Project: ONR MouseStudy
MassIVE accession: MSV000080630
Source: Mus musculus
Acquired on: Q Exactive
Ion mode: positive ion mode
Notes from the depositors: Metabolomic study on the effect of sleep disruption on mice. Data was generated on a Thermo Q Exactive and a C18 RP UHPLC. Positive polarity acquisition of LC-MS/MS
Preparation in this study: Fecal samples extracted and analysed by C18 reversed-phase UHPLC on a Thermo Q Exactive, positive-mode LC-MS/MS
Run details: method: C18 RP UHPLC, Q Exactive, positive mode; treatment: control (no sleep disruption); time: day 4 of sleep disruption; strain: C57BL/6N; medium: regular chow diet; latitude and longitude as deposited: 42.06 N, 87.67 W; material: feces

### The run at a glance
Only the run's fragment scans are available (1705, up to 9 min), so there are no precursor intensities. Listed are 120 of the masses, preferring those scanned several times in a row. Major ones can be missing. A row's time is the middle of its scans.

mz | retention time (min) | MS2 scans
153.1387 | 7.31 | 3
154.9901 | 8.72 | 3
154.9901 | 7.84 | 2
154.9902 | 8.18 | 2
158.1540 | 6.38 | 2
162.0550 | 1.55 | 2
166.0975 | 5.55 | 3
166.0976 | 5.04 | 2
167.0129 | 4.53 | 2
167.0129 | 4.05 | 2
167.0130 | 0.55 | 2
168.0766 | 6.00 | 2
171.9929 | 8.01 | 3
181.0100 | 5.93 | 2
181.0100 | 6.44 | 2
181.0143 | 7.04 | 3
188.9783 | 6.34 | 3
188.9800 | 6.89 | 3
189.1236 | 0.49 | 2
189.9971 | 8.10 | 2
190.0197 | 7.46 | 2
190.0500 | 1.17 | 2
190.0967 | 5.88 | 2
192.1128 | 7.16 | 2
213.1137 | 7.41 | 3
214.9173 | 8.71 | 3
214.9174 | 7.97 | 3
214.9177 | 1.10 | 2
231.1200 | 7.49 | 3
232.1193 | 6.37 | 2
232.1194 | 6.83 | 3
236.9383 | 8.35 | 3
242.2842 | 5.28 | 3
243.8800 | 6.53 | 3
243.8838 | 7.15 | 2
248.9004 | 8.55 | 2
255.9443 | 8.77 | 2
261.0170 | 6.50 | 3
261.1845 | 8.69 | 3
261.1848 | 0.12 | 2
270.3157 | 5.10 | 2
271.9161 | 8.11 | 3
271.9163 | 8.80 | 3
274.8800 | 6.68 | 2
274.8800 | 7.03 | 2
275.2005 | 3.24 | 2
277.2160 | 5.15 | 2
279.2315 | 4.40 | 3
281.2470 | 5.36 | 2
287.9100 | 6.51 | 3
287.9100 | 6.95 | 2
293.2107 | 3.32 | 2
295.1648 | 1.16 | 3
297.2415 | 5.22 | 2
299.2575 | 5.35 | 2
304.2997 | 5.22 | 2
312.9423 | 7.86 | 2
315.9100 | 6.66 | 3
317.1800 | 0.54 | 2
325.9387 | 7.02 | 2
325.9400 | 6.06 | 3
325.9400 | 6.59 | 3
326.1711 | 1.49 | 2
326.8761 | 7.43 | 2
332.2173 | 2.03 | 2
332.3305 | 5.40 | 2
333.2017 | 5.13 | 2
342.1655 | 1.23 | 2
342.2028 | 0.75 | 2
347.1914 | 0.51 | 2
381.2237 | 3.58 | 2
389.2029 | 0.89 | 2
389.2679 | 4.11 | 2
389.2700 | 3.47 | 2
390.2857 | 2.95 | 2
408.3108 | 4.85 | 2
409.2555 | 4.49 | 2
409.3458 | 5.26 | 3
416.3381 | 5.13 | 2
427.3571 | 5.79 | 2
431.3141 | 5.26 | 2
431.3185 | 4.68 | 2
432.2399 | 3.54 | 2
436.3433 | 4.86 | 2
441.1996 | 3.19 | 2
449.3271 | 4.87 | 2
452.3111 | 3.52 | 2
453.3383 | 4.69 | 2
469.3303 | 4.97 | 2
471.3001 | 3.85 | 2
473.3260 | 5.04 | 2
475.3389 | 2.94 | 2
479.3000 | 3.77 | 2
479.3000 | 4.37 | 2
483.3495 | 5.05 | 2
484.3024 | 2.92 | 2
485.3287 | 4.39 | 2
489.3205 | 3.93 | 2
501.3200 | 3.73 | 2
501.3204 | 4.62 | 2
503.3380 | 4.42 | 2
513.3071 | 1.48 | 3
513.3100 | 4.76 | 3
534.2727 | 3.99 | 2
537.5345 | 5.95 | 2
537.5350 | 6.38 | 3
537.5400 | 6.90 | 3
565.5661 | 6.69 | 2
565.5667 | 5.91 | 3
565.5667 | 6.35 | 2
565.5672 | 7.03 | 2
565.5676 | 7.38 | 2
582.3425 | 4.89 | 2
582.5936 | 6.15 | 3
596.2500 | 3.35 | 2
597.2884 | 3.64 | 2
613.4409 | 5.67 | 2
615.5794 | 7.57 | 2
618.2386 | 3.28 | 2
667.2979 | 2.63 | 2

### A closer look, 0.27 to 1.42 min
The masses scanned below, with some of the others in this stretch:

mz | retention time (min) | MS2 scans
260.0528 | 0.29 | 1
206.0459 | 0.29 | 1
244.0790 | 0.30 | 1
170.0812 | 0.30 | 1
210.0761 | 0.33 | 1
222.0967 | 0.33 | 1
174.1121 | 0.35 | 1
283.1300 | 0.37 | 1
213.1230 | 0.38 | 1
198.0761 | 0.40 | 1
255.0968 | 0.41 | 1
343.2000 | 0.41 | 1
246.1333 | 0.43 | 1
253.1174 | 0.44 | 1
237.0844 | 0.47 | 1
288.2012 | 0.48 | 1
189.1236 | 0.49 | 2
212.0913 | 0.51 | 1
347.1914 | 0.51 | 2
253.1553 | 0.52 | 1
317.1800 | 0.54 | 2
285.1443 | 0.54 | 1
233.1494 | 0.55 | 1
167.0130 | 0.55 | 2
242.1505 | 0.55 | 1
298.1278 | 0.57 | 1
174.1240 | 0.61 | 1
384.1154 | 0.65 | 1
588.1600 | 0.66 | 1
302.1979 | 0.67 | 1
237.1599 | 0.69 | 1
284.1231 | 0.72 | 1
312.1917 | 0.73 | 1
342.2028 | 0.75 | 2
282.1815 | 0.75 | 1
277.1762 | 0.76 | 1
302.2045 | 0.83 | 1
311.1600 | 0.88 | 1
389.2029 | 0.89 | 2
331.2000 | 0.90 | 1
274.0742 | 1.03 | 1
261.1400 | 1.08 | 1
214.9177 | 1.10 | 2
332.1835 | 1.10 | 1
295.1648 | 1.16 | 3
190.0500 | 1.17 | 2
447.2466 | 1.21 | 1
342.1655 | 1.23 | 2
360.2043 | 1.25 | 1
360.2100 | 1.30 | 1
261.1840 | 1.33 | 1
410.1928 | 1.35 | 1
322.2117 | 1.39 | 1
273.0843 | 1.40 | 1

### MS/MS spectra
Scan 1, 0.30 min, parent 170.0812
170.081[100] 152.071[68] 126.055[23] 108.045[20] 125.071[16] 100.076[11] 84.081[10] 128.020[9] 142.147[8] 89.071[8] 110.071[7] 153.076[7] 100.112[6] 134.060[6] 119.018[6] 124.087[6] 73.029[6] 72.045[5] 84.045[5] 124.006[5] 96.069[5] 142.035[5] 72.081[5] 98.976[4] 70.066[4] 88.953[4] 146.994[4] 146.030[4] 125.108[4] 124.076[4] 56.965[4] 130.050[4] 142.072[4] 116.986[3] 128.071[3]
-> The ion is C8H12NO3+. (p = 0.99).
Annotated peaks: m/z 170.081 C8H12NO3+ precursor; m/z 152.071 C8H10NO2+ loss of H2O; m/z 134.060 C8H8NO+ loss of 2 H2O; m/z 130.050 C5H8NO3+ loss of C3H4; m/z 128.071 C6H10NO2+ loss of C2H2O; m/z 126.055 C6H8NO2+ loss of C2H4O; m/z 124.076 C7H10NO+ loss of CH2O2; m/z 108.045 C6H6NO+ loss of C2H6O2; m/z 100.076 C5H10NO+ loss of C3H2O2; m/z 84.081 C5H10N+ loss of C3H2O3; m/z 84.045 C4H6NO+ loss of C4H6O2; m/z 73.029 C3H5O2+ loss of C5H7NO; m/z 72.081 C4H10N+ loss of C4H2O3; m/z 72.045 C3H6NO+ loss of C5H6O2; m/z 70.066 C4H8N+

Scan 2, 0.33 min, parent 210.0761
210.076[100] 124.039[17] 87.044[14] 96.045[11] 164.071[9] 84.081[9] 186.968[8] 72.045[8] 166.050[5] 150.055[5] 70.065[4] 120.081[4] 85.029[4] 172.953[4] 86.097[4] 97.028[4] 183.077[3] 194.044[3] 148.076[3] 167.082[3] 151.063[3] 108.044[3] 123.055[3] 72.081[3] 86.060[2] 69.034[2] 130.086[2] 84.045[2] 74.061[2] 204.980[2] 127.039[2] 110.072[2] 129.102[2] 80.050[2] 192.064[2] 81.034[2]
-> The ion is C10H12NO4+. (p = 0.98).
Annotated peaks: m/z 210.076 C10H12NO4+ precursor; m/z 194.044 C9H8NO4+ loss of CH4; m/z 192.064 C10H10NO3+ loss of H2O; m/z 166.050 C8H8NO3+ loss of C2H4O; m/z 164.071 C9H10NO2+ loss of CH2O2; m/z 151.063 C8H9NO2+•; m/z 150.055 C8H8NO2+ loss of C2H4O2; m/z 148.076 C9H10NO+ loss of CH2O3; m/z 127.039 C6H7O3+ loss of C4H5NO; m/z 124.039 C6H6NO2+ loss of C4H6O2; m/z 120.081 C8H10N+ loss of C2H2O4; m/z 108.044 C6H6NO+; m/z 97.028 C5H5O2+; m/z 96.045 C5H6NO+; m/z 87.044 C4H7O2+; m/z 86.060 C4H8NO+; m/z 85.029 C4H5O2+; m/z 84.045 C4H6NO+; m/z 81.034 C5H5O+; m/z 80.050 C5H6N+; m/z 74.061 C3H8NO+; m/z 72.045 C3H6NO+; m/z 70.065 C4H8N+; m/z 69.034 C4H5O+

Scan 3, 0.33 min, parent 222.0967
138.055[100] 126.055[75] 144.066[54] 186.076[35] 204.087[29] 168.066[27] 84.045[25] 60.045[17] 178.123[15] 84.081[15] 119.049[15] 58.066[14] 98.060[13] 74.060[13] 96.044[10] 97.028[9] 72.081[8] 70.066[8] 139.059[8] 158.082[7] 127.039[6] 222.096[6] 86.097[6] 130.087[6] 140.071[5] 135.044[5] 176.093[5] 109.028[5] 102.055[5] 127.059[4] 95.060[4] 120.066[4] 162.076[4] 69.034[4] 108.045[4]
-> C8H16NO6+; most likely C8H15NO6 as [M+H]+. No structure assigned. (p = 0.99). Class: Organooxygen compounds.
Annotated peaks: m/z 222.096 C8H16NO6+ precursor; m/z 204.087 C8H14NO5+ loss of H2O; m/z 186.076 C8H12NO4+ loss of 2 H2O; m/z 168.066 C8H10NO3+ loss of 3 H2O; m/z 162.076 C6H12NO4+ loss of C2H4O2; m/z 158.082 C7H12NO3+ loss of CH2O2 + H2O; m/z 144.066 C6H10NO3+ loss of C2H6O3; m/z 140.071 C7H10NO2+; m/z 138.055 C7H8NO2+; m/z 130.087 C6H12NO2+ loss of C2H4O4; m/z 127.039 C6H7O3+; m/z 126.055 C6H8NO2+; m/z 120.066 C4H10NO3+; m/z 109.028 C6H5O2+; m/z 108.045 C6H6NO+; m/z 102.055 C4H8NO2+; m/z 98.060 C5H8NO+; m/z 97.028 C5H5O2+; m/z 96.044 C5H6NO+; m/z 86.097 C5H12N+; m/z 84.081 C5H10N+; m/z 84.045 C4H6NO+; m/z 74.060 C3H8NO+; m/z 72.081 C4H10N+; m/z 70.066 C4H8N+; m/z 69.034 C4H5O+; m/z 60.045 C2H6NO+; m/z 58.066 C3H8N+

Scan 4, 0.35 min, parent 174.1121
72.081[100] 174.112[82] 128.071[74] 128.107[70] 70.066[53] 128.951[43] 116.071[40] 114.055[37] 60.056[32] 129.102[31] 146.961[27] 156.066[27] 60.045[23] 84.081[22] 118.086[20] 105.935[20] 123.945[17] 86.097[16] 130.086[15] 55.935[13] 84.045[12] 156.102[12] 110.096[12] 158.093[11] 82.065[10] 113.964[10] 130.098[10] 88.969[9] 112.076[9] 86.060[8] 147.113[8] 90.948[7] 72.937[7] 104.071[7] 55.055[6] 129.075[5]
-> C8H16NO3+; most likely C8H15NO3 as [M+H]+. No structure assigned. (p = 0.93).
Annotated peaks: m/z 174.112 C8H16NO3+ precursor; m/z 156.102 C8H14NO2+ loss of H2O; m/z 130.086 C6H12NO2+ loss of C2H4O; m/z 128.107 C7H14NO+ loss of CH2O2; m/z 128.071 C6H10NO2+ loss of C2H6O; m/z 118.086 C5H12NO2+ loss of C3H4O; m/z 116.071 C5H10NO2+ loss of C3H6O; m/z 114.055 C5H8NO2+ loss of C3H8O; m/z 112.076 C6H10NO+ loss of C2H6O2; m/z 110.096 C7H12N+ loss of CH2O2 + H2O; m/z 104.071 C4H10NO2+ loss of C4H6O; m/z 86.097 C5H12N+ loss of C3H4O3; m/z 86.060 C4H8NO+ loss of C4H8O2; m/z 84.081 C5H10N+ loss of C3H6O3; m/z 84.045 C4H6NO+ loss of C4H10O2; m/z 82.065 C5H8N+ loss of C3H8O3; m/z 72.081 C4H10N+; m/z 70.066 C4H8N+; m/z 60.045 C2H6NO+; m/z 55.055 C4H7+

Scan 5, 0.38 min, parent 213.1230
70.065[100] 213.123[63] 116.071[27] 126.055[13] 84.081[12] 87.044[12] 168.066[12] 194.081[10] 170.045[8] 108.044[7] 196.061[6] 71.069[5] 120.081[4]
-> The ion is C10H17N2O3+. (p = 1.00).
Annotated peaks: m/z 213.123 C10H17N2O3+ precursor; m/z 168.066 C8H10NO3+ loss of C2H7N; m/z 126.055 C6H8NO2+ loss of C4H9NO; m/z 120.081 C8H10N+ loss of C2H7NO3; m/z 116.071 C5H10NO2+ loss of C5H7NO; m/z 108.044 C6H6NO+; m/z 87.044 C4H7O2+; m/z 84.081 C5H10N+; m/z 70.065 C4H8N+

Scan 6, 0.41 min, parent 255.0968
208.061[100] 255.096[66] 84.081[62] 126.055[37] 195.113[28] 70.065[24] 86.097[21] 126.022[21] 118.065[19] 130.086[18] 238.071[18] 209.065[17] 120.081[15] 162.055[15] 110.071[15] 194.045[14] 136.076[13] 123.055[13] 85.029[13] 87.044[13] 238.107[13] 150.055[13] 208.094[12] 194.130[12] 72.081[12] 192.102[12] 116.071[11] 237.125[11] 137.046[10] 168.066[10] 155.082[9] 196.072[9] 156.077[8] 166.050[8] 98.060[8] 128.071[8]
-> Best ion formula, uncertain: C11H15N2O5+. (p = 0.55).
Annotated peaks: m/z 255.096 C11H15N2O5+ precursor; m/z 238.071 C11H12NO5+ loss of NH3; m/z 208.061 C10H10NO4+ loss of CH5NO; m/z 194.045 C9H8NO4+ loss of C2H7NO; m/z 168.066 C8H10NO3+ loss of C3H5NO2; m/z 166.050 C8H8NO3+ loss of C3H7NO2; m/z 162.055 C9H8NO2+ loss of C2H7NO3; m/z 155.082 C7H11N2O2+; m/z 150.055 C8H8NO2+; m/z 136.076 C8H10NO+; m/z 130.086 C6H12NO2+; m/z 128.071 C6H10NO2+; m/z 126.055 C6H8NO2+; m/z 123.055 C6H7N2O+; m/z 120.081 C8H10N+; m/z 118.065 C8H8N+; m/z 116.071 C5H10NO2+; m/z 98.060 C5H8NO+; m/z 87.044 C4H7O2+; m/z 86.097 C5H12N+; m/z 85.029 C4H5O2+; m/z 84.081 C5H10N+; m/z 72.081 C4H10N+; m/z 70.065 C4H8N+

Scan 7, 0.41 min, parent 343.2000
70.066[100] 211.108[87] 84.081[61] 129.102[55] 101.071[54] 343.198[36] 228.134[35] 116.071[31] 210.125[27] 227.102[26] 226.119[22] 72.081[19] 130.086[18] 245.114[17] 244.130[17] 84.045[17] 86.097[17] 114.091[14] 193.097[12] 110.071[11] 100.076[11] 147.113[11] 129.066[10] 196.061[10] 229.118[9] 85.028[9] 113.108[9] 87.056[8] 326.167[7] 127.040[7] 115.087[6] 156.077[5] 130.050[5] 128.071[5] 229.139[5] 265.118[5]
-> C15H27N4O5+; most likely C15H26N4O5 as [M+H]+. No structure assigned. (p = 0.98).
Annotated peaks: m/z 343.198 C15H27N4O5+ precursor; m/z 265.118 C13H17N2O4+; m/z 245.114 C10H17N2O5+ loss of C5H10N2; m/z 244.130 C10H18N3O4+ loss of C5H9NO; m/z 229.118 C10H17N2O4+; m/z 228.134 C10H18N3O3+; m/z 227.102 C10H15N2O4+; m/z 226.119 C10H16N3O3+; m/z 211.108 C10H15N2O3+; m/z 210.125 C10H16N3O2+; m/z 196.061 C9H10NO4+; m/z 193.097 C10H13N2O2+; m/z 156.077 C6H10N3O2+; m/z 147.113 C6H15N2O2+; m/z 130.086 C6H12NO2+; m/z 130.050 C5H8NO3+; m/z 129.102 C6H13N2O+; m/z 129.066 C5H9N2O2+; m/z 128.071 C6H10NO2+; m/z 127.040 C6H7O3+; m/z 116.071 C5H10NO2+; m/z 115.087 C5H11N2O+; m/z 114.091 C6H12NO+; m/z 113.108 C6H13N2+; m/z 110.071 C5H8N3+; m/z 101.071 C4H9N2O+; m/z 100.076 C5H10NO+; m/z 87.056 C3H7N2O+; m/z 86.097 C5H12N+; m/z 85.028 C4H5O2+; m/z 84.081 C5H10N+; m/z 84.045 C4H6NO+; m/z 72.081 C4H10N+; m/z 70.066 C4H8N+

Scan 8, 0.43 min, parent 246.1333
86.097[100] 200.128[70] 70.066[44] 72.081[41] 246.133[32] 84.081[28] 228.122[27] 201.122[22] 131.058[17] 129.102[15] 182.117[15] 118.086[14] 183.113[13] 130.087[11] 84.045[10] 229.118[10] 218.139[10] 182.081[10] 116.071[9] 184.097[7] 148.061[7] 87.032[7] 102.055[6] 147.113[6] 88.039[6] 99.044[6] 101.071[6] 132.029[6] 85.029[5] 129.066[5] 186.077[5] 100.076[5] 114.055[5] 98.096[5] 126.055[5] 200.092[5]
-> The ion is C11H20NO5+. (p = 1.00).
Annotated peaks: m/z 246.133 C11H20NO5+ precursor; m/z 228.122 C11H18NO4+ loss of H2O; m/z 218.139 C10H20NO4+ loss of CO; m/z 200.128 C10H18NO3+ loss of CH2O2; m/z 200.092 C9H14NO4+ loss of C2H6O; m/z 186.077 C8H12NO4+ loss of C3H8O; m/z 184.097 C9H14NO3+ loss of C2H6O2; m/z 182.117 C10H16NO2+ loss of CH2O2 + H2O; m/z 182.081 C9H12NO3+; m/z 148.061 C5H10NO4+ loss of C6H10O; m/z 132.029 C4H6NO4+; m/z 130.087 C6H12NO2+; m/z 126.055 C6H8NO2+; m/z 118.086 C5H12NO2+; m/z 116.071 C5H10NO2+; m/z 114.055 C5H8NO2+; m/z 102.055 C4H8NO2+; m/z 100.076 C5H10NO+; m/z 99.044 C5H7O2+; m/z 98.096 C6H12N+; m/z 88.039 C3H6NO2+; m/z 86.097 C5H12N+; m/z 85.029 C4H5O2+; m/z 84.081 C5H10N+; m/z 84.045 C4H6NO+; m/z 72.081 C4H10N+; m/z 70.066 C4H8N+

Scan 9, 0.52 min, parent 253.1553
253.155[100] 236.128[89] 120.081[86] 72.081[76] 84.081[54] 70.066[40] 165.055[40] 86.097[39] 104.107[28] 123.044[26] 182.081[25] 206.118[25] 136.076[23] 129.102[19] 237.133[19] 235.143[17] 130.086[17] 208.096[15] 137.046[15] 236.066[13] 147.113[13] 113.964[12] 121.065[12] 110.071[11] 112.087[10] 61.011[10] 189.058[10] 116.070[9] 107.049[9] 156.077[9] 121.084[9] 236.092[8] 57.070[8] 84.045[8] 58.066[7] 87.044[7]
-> C13H21N2O3+; most likely C13H20N2O3 as [M+H]+. No structure assigned. (p = 0.95).
Annotated peaks: m/z 253.155 C13H21N2O3+ precursor; m/z 236.128 C13H18NO3+ loss of NH3; m/z 235.143 C13H19N2O2+ loss of H2O; m/z 208.096 C11H14NO3+ loss of C2H7N; m/z 206.118 C12H16NO2+ loss of CH5NO; m/z 182.081 C9H12NO3+ loss of C4H9N; m/z 165.055 C9H9O3+ loss of C4H12N2; m/z 147.113 C6H15N2O2+; m/z 136.076 C8H10NO+; m/z 130.086 C6H12NO2+; m/z 129.102 C6H13N2O+; m/z 123.044 C7H7O2+; m/z 121.065 C8H9O+; m/z 120.081 C8H10N+; m/z 116.070 C5H10NO2+; m/z 107.049 C7H7O+; m/z 104.107 C5H14NO+; m/z 87.044 C4H7O2+; m/z 86.097 C5H12N+; m/z 84.081 C5H10N+; m/z 84.045 C4H6NO+; m/z 72.081 C4H10N+; m/z 70.066 C4H8N+; m/z 58.066 C3H8N+; m/z 57.070 C4H9+
Candidates for C13H20N2O3 [M+H]+, with the chance of each: NCCCCNC(Cc1ccc(O)cc1)C(=O)O: 0.27; N-(4-aminobutyl)-3-(3,4-dihydroxyphenyl)propanimidic acid, NCCCCNC(=O)CCc1ccc(O)c(O)c1: 0.08; NCCCCNC(=O)C(O)Cc1ccc(O)cc1 (in silico): 0.04; something else: 0.61

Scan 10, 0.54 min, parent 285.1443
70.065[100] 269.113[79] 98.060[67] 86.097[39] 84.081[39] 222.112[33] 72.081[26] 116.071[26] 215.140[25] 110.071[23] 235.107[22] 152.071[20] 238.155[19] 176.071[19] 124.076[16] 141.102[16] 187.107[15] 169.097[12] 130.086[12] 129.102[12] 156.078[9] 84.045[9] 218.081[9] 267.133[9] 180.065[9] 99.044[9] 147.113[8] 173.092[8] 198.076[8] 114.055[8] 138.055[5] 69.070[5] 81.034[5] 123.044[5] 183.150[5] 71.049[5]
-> Best ion formula, uncertain: C13H21N2O5+. (p = 0.59).
Annotated peaks: m/z 269.113 C12H17N2O5+ loss of CH4; m/z 267.133 C13H19N2O4+ loss of H2O; m/z 235.107 C12H15N2O3+; m/z 222.112 C12H16NO3+ loss of CH5NO2; m/z 218.081 C12H12NO3+; m/z 215.140 C10H19N2O3+ loss of C3H2O2; m/z 198.076 C9H12NO4+ loss of C4H9NO; m/z 187.107 C8H15N2O3+ loss of C5H6O2; m/z 183.150 C10H19N2O+; m/z 180.065 C9H10NO3+; m/z 176.071 C10H10NO2+; m/z 173.092 C7H13N2O3+; m/z 169.097 C8H13N2O2+; m/z 152.071 C8H10NO2+; m/z 147.113 C6H15N2O2+; m/z 141.102 C7H13N2O+; m/z 138.055 C7H8NO2+; m/z 130.086 C6H12NO2+; m/z 129.102 C6H13N2O+; m/z 124.076 C7H10NO+; m/z 123.044 C7H7O2+; m/z 116.071 C5H10NO2+; m/z 114.055 C5H8NO2+; m/z 99.044 C5H7O2+; m/z 98.060 C5H8NO+; m/z 86.097 C5H12N+; m/z 84.081 C5H10N+; m/z 84.045 C4H6NO+; m/z 81.034 C5H5O+; m/z 72.081 C4H10N+; m/z 71.049 C4H7O+; m/z 70.065 C4H8N+; m/z 69.070 C5H9+

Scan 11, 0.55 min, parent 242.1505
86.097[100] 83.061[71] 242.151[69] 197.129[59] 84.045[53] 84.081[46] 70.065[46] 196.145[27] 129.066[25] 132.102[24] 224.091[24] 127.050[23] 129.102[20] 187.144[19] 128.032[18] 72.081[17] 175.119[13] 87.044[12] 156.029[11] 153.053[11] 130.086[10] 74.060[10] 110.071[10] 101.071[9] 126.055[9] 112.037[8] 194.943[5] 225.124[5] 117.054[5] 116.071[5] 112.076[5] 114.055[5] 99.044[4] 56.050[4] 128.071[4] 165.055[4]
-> The ion is C11H20N3O3+. (p = 0.92).
Annotated peaks: m/z 242.151 C11H20N3O3+ precursor; m/z 225.124 C11H17N2O3+ loss of NH3; m/z 197.129 C10H17N2O2+ loss of CH3NO; m/z 196.145 C10H18N3O+ loss of CH2O2; m/z 187.144 C9H19N2O2+ loss of C2HNO; m/z 153.053 C6H7N3O2+•; m/z 132.102 C6H14NO2+; m/z 130.086 C6H12NO2+; m/z 129.102 C6H13N2O+; m/z 129.066 C5H9N2O2+; m/z 128.071 C6H10NO2+; m/z 127.050 C5H7N2O2+; m/z 126.055 C6H8NO2+; m/z 117.054 C5H9O3+; m/z 116.071 C5H10NO2+; m/z 114.055 C5H8NO2+; m/z 112.076 C6H10NO+; m/z 110.071 C5H8N3+; m/z 101.071 C4H9N2O+; m/z 99.044 C5H7O2+; m/z 87.044 C4H7O2+; m/z 86.097 C5H12N+; m/z 84.081 C5H10N+; m/z 84.045 C4H6NO+; m/z 83.061 C4H7N2+; m/z 74.060 C3H8NO+; m/z 72.081 C4H10N+; m/z 70.065 C4H8N+; m/z 56.050 C3H6N+

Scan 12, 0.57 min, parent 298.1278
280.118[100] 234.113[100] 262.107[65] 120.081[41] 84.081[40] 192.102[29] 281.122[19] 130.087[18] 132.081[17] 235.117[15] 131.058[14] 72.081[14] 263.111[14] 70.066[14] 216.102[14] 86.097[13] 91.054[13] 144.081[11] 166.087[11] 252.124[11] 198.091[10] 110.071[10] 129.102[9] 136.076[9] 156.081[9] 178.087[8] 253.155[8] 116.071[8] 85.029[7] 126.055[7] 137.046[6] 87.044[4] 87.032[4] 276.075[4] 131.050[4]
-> C14H20NO6+; most likely C14H19NO6 as [M+H]+. No structure assigned. (p = 0.93). Class: Carboxylic acids and derivatives.
Annotated peaks: m/z 280.118 C14H18NO5+ loss of H2O; m/z 262.107 C14H16NO4+ loss of 2 H2O; m/z 252.124 C13H18NO4+ loss of CH2O2; m/z 234.113 C13H16NO3+ loss of CH2O2 + H2O; m/z 216.102 C13H14NO2+; m/z 198.091 C13H12NO+; m/z 192.102 C11H14NO2+; m/z 178.087 C10H12NO2+; m/z 166.087 C9H12NO2+; m/z 156.081 C11H10N+; m/z 144.081 C10H10N+; m/z 136.076 C8H10NO+; m/z 132.081 C9H10N+; m/z 131.050 C9H7O+; m/z 130.087 C6H12NO2+; m/z 126.055 C6H8NO2+; m/z 120.081 C8H10N+; m/z 116.071 C5H10NO2+; m/z 91.054 C7H7+; m/z 87.044 C4H7O2+; m/z 86.097 C5H12N+; m/z 85.029 C4H5O2+; m/z 84.081 C5H10N+; m/z 72.081 C4H10N+; m/z 70.066 C4H8N+
Candidates for C14H19NO6 [M+H]+, with the chance of each: O=C(O)C(Cc1ccccc1)NCC1(O)OCC(O)C1O: 0.24; O=C(O)C(Cc1ccccc1)NCC(=O)C(O)C(O)CO: 0.19; something else: 0.57

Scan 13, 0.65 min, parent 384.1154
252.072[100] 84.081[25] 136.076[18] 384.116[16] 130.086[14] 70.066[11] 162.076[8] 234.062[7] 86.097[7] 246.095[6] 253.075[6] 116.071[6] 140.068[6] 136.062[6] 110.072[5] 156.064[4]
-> [M+H]+ of C14H17N5O8: S-N6-succinyladenosine, O=C(O)CC(Nc1ncnc2c1ncn2C1OC(CO)C(O)C1O)C(=O)O. (p = 0.90).
Annotated peaks: m/z 384.116 C14H18N5O8+ precursor; m/z 252.072 C9H10N5O4+ from *n1cnc2c(NC(CC(=O)O)C(=O)O)ncnc21; m/z 136.076 C8H10NO+; m/z 130.086 C6H12NO2+; m/z 116.071 C5H10NO2+; m/z 110.072 C5H8N3+; m/z 86.097 C5H12N+; m/z 84.081 C5H10N+; m/z 70.066 C4H8N+
Candidates for C14H17N5O8 [M+H]+, with the chance of each: S-N6-succinyladenosine, O=C(O)CC(Nc1ncnc2c1ncn2C1OC(CO)C(O)C1O)C(=O)O: 0.90; something else: 0.10

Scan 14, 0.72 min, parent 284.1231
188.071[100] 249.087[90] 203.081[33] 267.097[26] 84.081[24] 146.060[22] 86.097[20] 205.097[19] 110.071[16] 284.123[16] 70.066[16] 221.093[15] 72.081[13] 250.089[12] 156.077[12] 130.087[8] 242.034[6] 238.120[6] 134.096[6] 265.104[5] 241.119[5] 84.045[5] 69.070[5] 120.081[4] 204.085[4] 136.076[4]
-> Best ion formula, uncertain: C12H18N3O5+. (p = 0.87).
Annotated peaks: m/z 284.123 C12H18N3O5+ precursor; m/z 267.097 C12H15N2O5+ loss of NH3; m/z 249.087 C12H13N2O4+ loss of H2O + NH3; m/z 241.119 C11H17N2O4+ loss of HNCO; m/z 238.120 C11H16N3O3+ loss of CH2O2; m/z 221.093 C11H13N2O3+ loss of CH5NO2; m/z 205.097 C11H13N2O2+ loss of CH5NO3; m/z 203.081 C11H11N2O2+; m/z 188.071 C11H10NO2+; m/z 156.077 C6H10N3O2+; m/z 146.060 C9H8NO+; m/z 136.076 C8H10NO+; m/z 134.096 C9H12N+; m/z 130.087 C6H12NO2+; m/z 120.081 C8H10N+; m/z 110.071 C5H8N3+; m/z 86.097 C5H12N+; m/z 84.081 C5H10N+; m/z 84.045 C4H6NO+; m/z 72.081 C4H10N+; m/z 70.066 C4H8N+; m/z 69.070 C5H9+

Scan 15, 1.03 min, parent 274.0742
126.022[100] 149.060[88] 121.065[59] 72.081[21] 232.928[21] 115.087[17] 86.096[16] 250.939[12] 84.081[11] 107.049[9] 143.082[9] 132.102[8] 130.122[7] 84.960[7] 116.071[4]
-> C11H16NO5S+; most likely C11H15NO5S as [M+H]+. No structure assigned. (p = 0.99).
Annotated peaks: m/z 149.060 C9H9O2+; m/z 126.022 C2H8NO3S+; m/z 121.065 C8H9O+; m/z 116.071 C5H10NO2+; m/z 107.049 C7H7O+; m/z 86.096 C5H12N+; m/z 84.081 C5H10N+; m/z 72.081 C4H10N+
Candidates for C11H15NO5S [M+H]+, with the chance of each: O=C(CCc1cccc(O)c1)NCCS(=O)(=O)O (in silico): 0.19; something else: 0.81

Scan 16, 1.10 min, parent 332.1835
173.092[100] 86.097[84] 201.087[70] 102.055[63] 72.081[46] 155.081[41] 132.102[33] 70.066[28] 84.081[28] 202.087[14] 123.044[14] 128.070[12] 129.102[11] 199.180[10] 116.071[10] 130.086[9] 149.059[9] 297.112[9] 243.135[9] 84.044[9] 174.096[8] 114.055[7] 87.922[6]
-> C14H26N3O6+; most likely C14H25N3O6 as [M+H]+. No structure assigned. (p = 0.99).
Annotated peaks: m/z 243.135 C11H19N2O4+ loss of C3H7NO2; m/z 202.087 C12H12NO2+; m/z 201.087 C8H13N2O4+; m/z 199.180 C11H23N2O+; m/z 173.092 C7H13N2O3+; m/z 155.081 C7H11N2O2+; m/z 149.059 C9H9O2+; m/z 132.102 C6H14NO2+; m/z 130.086 C6H12NO2+; m/z 129.102 C6H13N2O+; m/z 128.070 C6H10NO2+; m/z 123.044 C7H7O2+; m/z 116.071 C5H10NO2+; m/z 114.055 C5H8NO2+; m/z 102.055 C4H8NO2+; m/z 86.097 C5H12N+; m/z 84.081 C5H10N+; m/z 84.044 C4H6NO+; m/z 72.081 C4H10N+; m/z 70.066 C4H8N+

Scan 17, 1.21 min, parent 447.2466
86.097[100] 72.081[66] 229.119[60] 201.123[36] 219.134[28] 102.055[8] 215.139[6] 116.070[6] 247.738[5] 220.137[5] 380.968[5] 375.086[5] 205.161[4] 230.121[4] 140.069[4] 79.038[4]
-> C19H35N4O8+; most likely C19H34N4O8 as [M+H]+. No structure assigned. (p = 0.98).
Annotated peaks: m/z 229.119 C10H17N2O4+; m/z 219.134 C9H19N2O4+; m/z 215.139 C10H19N2O3+; m/z 201.123 C9H17N2O3+; m/z 116.070 C5H10NO2+; m/z 102.055 C4H8NO2+; m/z 86.097 C5H12N+; m/z 72.081 C4H10N+
Candidates for C19H34N4O8 [M+H]+, with the chance of each: CCC(C)C(NC(=O)C(CCC(=O)O)NC(=O)C(N)C(C)C)C(=O)NC(CO)C(=O)O (in silico): 0.16; something else: 0.84

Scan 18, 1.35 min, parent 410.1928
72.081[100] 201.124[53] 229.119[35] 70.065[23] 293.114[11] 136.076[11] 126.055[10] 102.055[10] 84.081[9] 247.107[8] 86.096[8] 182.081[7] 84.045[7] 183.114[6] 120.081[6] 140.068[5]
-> C19H28N3O7+; most likely C19H27N3O7 as [M+H]+. No structure assigned. (p = 0.97). Class: Polypeptides.
Annotated peaks: m/z 293.114 C14H17N2O5+; m/z 247.107 C13H15N2O3+; m/z 229.119 C10H17N2O4+; m/z 201.124 C9H17N2O3+; m/z 183.114 C9H15N2O2+; m/z 182.081 C9H12NO3+; m/z 136.076 C8H10NO+; m/z 126.055 C6H8NO2+; m/z 120.081 C8H10N+; m/z 102.055 C4H8NO2+; m/z 86.096 C5H12N+; m/z 84.081 C5H10N+; m/z 84.045 C4H6NO+; m/z 72.081 C4H10N+; m/z 70.065 C4H8N+
Candidates for C19H27N3O7 [M+H]+, with the chance of each: Val-Glu-Tyr, CC(C)C(N)C(=O)NC(CCC(=O)O)C(=O)NC(Cc1ccc(O)cc1)C(=O)O: 0.48; Glu-Val-Tyr, CC(C)C(NC(=O)C(N)CCC(=O)O)C(=O)NC(Cc1ccc(O)cc1)C(=O)O: 0.08; something else: 0.44

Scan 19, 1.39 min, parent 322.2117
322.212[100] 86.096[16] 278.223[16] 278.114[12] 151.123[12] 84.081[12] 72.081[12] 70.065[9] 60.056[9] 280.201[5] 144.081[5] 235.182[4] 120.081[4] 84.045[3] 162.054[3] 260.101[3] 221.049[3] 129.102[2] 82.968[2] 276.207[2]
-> The ion is C17H28N3O3+. (p = 0.97).
Annotated peaks: m/z 322.212 C17H28N3O3+ precursor; m/z 280.201 C15H26N3O2+ loss of C2H2O; m/z 278.223 C16H28N3O+ loss of CO2; m/z 276.207 C16H26N3O+ loss of CH2O2; m/z 235.182 C14H23N2O+ loss of C3H5NO2; m/z 162.054 C9H8NO2+; m/z 151.123 C9H15N2+; m/z 144.081 C10H10N+; m/z 129.102 C6H13N2O+; m/z 120.081 C8H10N+; m/z 86.096 C5H12N+; m/z 84.081 C5H10N+; m/z 84.045 C4H6NO+; m/z 72.081 C4H10N+; m/z 70.065 C4H8N+

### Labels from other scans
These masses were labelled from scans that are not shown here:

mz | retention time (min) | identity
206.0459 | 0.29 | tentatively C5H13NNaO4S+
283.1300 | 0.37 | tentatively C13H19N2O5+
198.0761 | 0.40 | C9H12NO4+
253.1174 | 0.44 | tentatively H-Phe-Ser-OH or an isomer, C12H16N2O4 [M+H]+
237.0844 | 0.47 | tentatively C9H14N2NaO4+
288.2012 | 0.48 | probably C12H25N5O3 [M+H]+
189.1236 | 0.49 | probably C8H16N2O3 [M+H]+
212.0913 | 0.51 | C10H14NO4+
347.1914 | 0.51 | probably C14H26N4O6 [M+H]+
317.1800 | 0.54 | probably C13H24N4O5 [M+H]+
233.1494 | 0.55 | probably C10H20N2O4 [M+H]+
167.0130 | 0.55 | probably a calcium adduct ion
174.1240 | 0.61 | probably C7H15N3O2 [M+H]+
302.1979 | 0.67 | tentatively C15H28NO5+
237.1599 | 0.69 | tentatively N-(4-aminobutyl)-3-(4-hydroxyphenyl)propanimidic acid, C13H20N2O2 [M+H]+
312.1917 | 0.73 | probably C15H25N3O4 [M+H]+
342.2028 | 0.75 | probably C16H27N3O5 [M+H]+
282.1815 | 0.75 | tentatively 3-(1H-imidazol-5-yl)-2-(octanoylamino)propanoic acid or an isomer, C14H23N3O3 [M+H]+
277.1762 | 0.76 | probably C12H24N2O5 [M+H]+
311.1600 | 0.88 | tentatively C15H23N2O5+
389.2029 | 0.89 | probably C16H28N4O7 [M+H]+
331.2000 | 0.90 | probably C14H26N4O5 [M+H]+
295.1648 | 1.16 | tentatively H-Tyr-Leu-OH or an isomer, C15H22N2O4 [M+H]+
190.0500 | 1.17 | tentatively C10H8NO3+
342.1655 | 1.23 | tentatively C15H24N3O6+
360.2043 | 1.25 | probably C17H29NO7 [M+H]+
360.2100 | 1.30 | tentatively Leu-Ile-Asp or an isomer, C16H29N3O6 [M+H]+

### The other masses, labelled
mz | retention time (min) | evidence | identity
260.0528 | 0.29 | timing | probably [M+K]+ of the molecule that gives 222.0967 (C8H15NO6)
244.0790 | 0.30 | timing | probably [M+Na]+ of the molecule that gives 222.0967 (C8H15NO6)
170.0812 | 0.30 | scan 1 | C8H12NO3+
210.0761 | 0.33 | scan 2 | C10H12NO4+
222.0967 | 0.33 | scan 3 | probably C8H15NO6 [M+H]+
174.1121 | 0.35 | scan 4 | probably C8H15NO3 [M+H]+
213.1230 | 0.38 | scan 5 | C10H17N2O3+
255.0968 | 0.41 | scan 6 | tentatively C11H15N2O5+
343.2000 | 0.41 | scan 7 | probably C15H26N4O5 [M+H]+
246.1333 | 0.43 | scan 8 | C11H20NO5+
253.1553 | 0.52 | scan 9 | probably C13H20N2O3 [M+H]+
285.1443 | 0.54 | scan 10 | tentatively C13H21N2O5+
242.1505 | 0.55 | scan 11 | C11H20N3O3+
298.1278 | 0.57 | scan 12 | probably C14H19NO6 [M+H]+
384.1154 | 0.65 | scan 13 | S-N6-succinyladenosine, C14H17N5O8 [M+H]+
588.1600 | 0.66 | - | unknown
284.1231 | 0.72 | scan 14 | tentatively C12H18N3O5+
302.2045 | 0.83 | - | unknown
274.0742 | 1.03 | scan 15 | probably C11H15NO5S [M+H]+
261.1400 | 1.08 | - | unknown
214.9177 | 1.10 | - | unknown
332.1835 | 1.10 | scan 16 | probably C14H25N3O6 [M+H]+
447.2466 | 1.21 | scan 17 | probably C19H34N4O8 [M+H]+
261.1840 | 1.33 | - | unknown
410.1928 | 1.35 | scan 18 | probably C19H27N3O7 [M+H]+
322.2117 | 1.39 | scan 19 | C17H28N3O3+
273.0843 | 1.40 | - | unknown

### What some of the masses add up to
- At 0.33 min, 3 masses probably come from one molecule, C8H15NO6: 222.0967 [M+H]+, 244.0790 [M+Na]+ and 260.0528 [M+K]+.